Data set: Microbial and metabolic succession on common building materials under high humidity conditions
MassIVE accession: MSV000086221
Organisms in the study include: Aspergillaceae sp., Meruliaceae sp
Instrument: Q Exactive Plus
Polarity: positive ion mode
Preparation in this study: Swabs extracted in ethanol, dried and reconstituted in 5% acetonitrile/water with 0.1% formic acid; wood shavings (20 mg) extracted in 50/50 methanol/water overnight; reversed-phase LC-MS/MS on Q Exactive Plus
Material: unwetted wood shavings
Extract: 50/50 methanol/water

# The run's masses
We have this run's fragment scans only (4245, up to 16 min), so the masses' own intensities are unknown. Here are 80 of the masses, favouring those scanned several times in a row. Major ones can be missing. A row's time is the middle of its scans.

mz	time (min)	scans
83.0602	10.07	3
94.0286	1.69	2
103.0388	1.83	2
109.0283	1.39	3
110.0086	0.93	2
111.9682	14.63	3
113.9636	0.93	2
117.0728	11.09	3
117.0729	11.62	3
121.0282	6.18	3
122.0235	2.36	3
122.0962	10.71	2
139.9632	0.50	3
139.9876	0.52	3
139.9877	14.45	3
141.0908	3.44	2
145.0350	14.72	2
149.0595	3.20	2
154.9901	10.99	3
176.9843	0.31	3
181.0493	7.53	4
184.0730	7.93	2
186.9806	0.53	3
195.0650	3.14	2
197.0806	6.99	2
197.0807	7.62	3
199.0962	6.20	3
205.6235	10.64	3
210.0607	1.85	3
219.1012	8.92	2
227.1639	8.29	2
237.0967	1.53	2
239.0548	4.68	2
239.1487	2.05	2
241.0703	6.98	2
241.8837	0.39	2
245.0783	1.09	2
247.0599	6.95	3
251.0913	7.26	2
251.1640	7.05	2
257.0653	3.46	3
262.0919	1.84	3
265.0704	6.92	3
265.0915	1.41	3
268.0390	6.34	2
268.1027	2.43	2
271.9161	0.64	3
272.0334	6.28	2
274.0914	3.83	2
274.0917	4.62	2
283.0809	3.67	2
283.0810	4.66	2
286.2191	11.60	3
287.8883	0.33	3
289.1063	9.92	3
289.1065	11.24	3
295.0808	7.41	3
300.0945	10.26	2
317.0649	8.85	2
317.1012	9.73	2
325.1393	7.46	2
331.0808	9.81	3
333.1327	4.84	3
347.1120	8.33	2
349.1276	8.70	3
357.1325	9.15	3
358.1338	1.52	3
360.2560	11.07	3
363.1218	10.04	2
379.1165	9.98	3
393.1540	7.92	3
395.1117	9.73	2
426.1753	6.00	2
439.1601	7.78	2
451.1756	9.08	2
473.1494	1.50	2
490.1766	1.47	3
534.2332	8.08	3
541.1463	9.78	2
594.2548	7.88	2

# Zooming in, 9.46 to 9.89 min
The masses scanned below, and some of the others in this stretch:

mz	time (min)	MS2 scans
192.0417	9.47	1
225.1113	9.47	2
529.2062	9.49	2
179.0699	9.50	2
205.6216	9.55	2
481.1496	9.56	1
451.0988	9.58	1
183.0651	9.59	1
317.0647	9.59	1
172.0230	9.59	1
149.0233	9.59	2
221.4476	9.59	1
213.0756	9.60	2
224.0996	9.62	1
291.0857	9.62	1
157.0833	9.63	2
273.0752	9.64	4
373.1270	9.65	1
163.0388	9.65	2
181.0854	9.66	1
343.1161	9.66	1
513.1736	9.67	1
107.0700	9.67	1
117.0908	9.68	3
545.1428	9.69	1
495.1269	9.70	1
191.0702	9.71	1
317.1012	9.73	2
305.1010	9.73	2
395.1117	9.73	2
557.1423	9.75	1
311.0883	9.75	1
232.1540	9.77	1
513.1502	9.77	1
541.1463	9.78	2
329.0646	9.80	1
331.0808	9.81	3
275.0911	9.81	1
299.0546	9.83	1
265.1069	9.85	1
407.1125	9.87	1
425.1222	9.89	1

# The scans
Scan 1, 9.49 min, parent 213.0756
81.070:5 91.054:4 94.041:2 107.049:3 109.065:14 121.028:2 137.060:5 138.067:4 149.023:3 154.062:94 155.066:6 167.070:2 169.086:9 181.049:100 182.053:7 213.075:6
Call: Likely Methyl syringate, COC(=O)c1cc(OC)c(O)c(OC)c1 (C10H12O5, [M+H]+). Estimated probability 0.72.
Ranked candidates for C10H12O5 [M+H]+:
Methyl syringate, COC(=O)c1cc(OC)c(O)c(OC)c1: 72%
methyl 3,4-dihydroxy-5-methoxy-2-methylbenzoate, COC(=O)c1cc(OC)c(O)c(O)c1C: 4%
none of these: 24%
Peak formulas, by exact mass:
81.070 C6H9+
91.054 C7H7+
109.065 C7H9O+
137.060 C8H9O2+ (C2H4O3 lost)
154.062 C8H10O3+•
169.086 C9H13O3+ (CO2 lost)
181.049 C9H9O4+ (CH4O lost)
213.075 C10H13O5+ precursor

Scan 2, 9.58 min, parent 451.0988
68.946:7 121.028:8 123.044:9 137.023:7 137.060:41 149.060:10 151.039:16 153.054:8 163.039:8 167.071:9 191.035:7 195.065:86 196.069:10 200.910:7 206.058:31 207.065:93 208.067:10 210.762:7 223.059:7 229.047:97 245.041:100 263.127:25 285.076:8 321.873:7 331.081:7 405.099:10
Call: Formula candidates: C20H23N2O6S2+ 0.10.

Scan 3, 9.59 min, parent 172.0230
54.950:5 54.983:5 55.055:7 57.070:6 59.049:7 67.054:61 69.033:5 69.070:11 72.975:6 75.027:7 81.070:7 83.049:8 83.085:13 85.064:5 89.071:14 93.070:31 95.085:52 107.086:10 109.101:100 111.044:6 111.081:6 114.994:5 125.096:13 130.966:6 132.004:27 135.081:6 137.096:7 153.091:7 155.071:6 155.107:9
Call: Not annotated.

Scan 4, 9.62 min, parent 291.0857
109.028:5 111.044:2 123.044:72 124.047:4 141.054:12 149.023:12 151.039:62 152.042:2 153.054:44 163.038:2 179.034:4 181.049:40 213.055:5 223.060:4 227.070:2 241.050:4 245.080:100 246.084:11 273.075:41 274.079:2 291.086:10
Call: C15H15O6+; most likely C15H14O6 as [M+H]+. No structure assigned. Estimated probability 0.99.
Peak formulas, by exact mass:
109.028 C6H5O2+
123.044 C7H7O2+
141.054 C7H9O3+
149.023 C8H5O3+
151.039 C8H7O3+
153.054 C8H9O3+
181.049 C9H9O4+
213.055 C13H9O3+ (C2H6O3 lost)
241.050 C14H9O4+
245.080 C14H13O4+ (CH2O2 lost)
273.075 C15H13O5+ (H2O lost)
291.086 C15H15O6+ precursor

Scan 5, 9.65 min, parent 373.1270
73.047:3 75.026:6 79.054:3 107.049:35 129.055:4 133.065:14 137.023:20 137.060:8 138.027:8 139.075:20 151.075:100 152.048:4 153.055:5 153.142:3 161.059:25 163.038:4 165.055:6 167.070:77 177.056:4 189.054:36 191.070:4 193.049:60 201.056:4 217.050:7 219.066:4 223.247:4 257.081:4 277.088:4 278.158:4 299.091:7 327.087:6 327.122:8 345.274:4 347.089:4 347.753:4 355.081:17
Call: Tentative composition C20H21O7+. Estimated probability 0.60.
Peak formulas, by exact mass:
107.049 C7H7O+
133.065 C9H9O+
137.023 C7H5O3+
137.060 C8H9O2+
139.075 C8H11O2+
151.075 C9H11O2+
153.055 C8H9O3+
161.059 C10H9O2+
165.055 C9H9O3+
167.070 C9H11O3+
189.054 C11H9O3+
193.049 C10H9O4+
217.050 C12H9O4+
219.066 C12H11O4+
299.091 C17H15O5+ (C3H6O2 lost)
327.087 C18H15O6+ (C2H6O lost)
327.122 C19H19O5+ (CH2O2 lost)

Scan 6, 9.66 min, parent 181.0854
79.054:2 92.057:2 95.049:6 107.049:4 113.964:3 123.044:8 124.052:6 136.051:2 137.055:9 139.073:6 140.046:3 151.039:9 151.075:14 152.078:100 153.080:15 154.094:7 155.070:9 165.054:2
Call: C10H13O3+; most likely C10H12O3 as [M+H]+. No structure assigned. Some main peaks are unassigned, so the spectrum may be mixed.

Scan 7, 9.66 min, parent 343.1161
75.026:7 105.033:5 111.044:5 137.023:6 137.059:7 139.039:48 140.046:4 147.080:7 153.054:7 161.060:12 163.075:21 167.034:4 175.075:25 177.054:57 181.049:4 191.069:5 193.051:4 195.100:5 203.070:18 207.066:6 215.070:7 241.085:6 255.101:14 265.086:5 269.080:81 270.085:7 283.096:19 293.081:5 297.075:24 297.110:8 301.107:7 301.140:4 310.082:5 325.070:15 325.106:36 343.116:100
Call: C19H19O6+; most likely C19H18O6 as [M+H]+. No structure assigned. Estimated probability 0.84.
Peak formulas, by exact mass:
105.033 C7H5O+
111.044 C6H7O2+
137.023 C7H5O3+
137.059 C8H9O2+
139.039 C7H7O3+
147.080 C10H11O+
153.054 C8H9O3+
161.060 C10H9O2+
163.075 C10H11O2+
167.034 C8H7O4+
175.075 C11H11O2+
177.054 C10H9O3+
181.049 C9H9O4+
191.069 C11H11O3+
195.100 C11H15O3+
203.070 C12H11O3+
207.066 C11H11O4+
215.070 C13H11O3+
241.085 C15H13O3+
255.101 C16H15O3+ (C3H4O3 lost)
265.086 C17H13O3+ (C2H6O3 lost)
269.080 C16H13O4+ (C3H6O2 lost)
283.096 C17H15O4+ (C2H4O2 lost)
293.081 C18H13O4+
297.075 C17H13O5+ (C2H6O lost)
301.107 C17H17O5+ (C2H2O lost)
325.106 C19H17O5+ (H2O lost)
343.116 C19H19O6+ precursor

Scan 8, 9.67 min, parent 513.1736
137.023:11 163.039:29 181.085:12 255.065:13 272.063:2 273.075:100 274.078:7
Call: Formula candidates: C27H29O10+ 0.45; C25H30NaO10+ 0.33.

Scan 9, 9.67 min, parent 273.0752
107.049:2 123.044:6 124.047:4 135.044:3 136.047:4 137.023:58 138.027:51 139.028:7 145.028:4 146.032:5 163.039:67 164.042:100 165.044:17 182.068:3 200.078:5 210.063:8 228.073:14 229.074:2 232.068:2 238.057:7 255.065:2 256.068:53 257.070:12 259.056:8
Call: C15H13O5+; most likely C15H12O5 as [M+H]+. No structure assigned. Some main peaks are unassigned, so the spectrum may be mixed.

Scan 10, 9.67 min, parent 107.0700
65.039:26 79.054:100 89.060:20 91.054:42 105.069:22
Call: Ion formula C4H11O3+; adduct and structure open. A better scan would help confirm this.

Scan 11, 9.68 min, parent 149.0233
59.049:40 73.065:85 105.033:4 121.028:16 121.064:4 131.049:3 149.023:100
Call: Ion formula C8H5O3+; adduct and structure open. May be an in-source fragment.

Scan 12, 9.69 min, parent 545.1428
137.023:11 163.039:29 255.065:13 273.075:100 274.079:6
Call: Elutes with scan 9, and together they fit one molecule, C15H12O5, as [M+H]+ there and [2M+H]+ here. The ion is then C30H25O10+.
Peak formulas, by exact mass:
137.023 C7H5O3+
163.039 C9H7O3+
255.065 C15H11O4+
273.075 C15H13O5+

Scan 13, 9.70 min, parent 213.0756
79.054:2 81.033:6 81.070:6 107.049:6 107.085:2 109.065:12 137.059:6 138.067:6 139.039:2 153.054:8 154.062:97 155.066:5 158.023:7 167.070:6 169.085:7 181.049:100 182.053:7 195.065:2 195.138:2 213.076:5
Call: Likely Methyl syringate, COC(=O)c1cc(OC)c(O)c(OC)c1 (C10H12O5, [M+H]+). Estimated probability 0.71.
Ranked candidates for C10H12O5 [M+H]+:
Methyl syringate, COC(=O)c1cc(OC)c(O)c(OC)c1: 71%
methyl 3,4-dihydroxy-5-methoxy-2-methylbenzoate, COC(=O)c1cc(OC)c(O)c(O)c1C: 4%
none of these: 25%
Peak formulas, by exact mass:
81.033 C5H5O+
81.070 C6H9+
107.049 C7H7O+
109.065 C7H9O+
137.059 C8H9O2+ (C2H4O3 lost)
153.054 C8H9O3+ from *c1cc(OC)c(O)c(OC)c1
154.062 C8H10O3+•
167.070 C9H11O3+ (CH2O2 lost)
169.085 C9H13O3+ (CO2 lost)
181.049 C9H9O4+ (CH4O lost)
213.076 C10H13O5+ precursor

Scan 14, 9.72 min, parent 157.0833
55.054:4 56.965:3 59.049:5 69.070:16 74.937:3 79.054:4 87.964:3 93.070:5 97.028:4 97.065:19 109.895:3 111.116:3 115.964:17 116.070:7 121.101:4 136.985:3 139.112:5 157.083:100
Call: Tentative composition C6H14NaO3+. Another ion of the same compound would help confirm this.

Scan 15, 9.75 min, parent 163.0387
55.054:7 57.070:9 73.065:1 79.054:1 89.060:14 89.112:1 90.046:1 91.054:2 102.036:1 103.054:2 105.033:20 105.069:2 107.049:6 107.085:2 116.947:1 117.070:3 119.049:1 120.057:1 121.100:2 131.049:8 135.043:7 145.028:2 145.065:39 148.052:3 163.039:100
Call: Tentative composition C9H7O3+. This spectrum alone may not be enough to confirm it.

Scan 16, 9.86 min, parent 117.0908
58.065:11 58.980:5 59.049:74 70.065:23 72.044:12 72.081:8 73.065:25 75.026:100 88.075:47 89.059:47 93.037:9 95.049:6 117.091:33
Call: Possibly a dimer of the ion at 59.049. Losses from the precursor: C2H4 to 89.059. Low-mass fragments fit 89.059 C4H9O2+, 88.075 C4H10NO+, 72.081 C4H10N+, 72.044 C3H6NO+, 70.065 C4H8N+, 59.049 C3H7O+, 58.065 C3H8N+. Possible markers: 89.059 (polyethylene glycol unit), 70.065 (proline immonium).

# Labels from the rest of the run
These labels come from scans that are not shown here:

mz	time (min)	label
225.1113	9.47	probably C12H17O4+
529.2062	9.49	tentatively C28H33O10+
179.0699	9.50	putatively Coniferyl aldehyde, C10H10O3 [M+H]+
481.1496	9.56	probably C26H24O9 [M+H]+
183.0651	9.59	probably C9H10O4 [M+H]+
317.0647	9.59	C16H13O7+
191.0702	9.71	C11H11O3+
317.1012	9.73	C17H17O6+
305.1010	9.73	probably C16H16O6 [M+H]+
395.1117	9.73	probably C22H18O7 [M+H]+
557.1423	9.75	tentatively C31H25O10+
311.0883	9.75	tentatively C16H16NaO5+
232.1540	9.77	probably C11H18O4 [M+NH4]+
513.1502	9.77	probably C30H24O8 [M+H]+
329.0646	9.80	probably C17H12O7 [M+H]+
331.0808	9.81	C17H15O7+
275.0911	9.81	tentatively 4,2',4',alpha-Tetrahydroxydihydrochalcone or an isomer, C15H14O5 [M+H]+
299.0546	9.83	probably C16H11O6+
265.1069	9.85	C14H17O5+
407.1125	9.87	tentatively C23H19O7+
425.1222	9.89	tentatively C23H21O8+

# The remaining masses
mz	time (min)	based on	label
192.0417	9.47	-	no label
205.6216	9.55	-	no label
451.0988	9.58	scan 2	no label
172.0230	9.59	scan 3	no label
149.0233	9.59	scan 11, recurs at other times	probably C8H5O3+ (perhaps background, or a peak's tail)
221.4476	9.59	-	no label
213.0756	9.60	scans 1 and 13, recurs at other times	likely Methyl syringate, C10H12O5 [M+H]+ (perhaps background, or a peak's tail)
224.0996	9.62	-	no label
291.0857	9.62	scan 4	probably C15H14O6 [M+H]+
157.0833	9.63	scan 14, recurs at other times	tentatively C6H14NaO3+ (perhaps background, or a peak's tail)
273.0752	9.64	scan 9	probably C15H12O5 [M+H]+ (the spectrum may be mixed)
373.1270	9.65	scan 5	tentatively C20H21O7+
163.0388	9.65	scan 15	tentatively C9H7O3+
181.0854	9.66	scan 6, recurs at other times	probably C10H12O3 [M+H]+ (the spectrum may be mixed) (perhaps background, or a peak's tail)
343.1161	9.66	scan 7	probably C19H18O6 [M+H]+
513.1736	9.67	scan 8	no label
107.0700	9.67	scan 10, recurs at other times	probably C4H11O3+ (perhaps background, or a peak's tail)
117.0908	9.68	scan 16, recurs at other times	no label (perhaps background, or a peak's tail)
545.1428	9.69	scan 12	C30H25O10+
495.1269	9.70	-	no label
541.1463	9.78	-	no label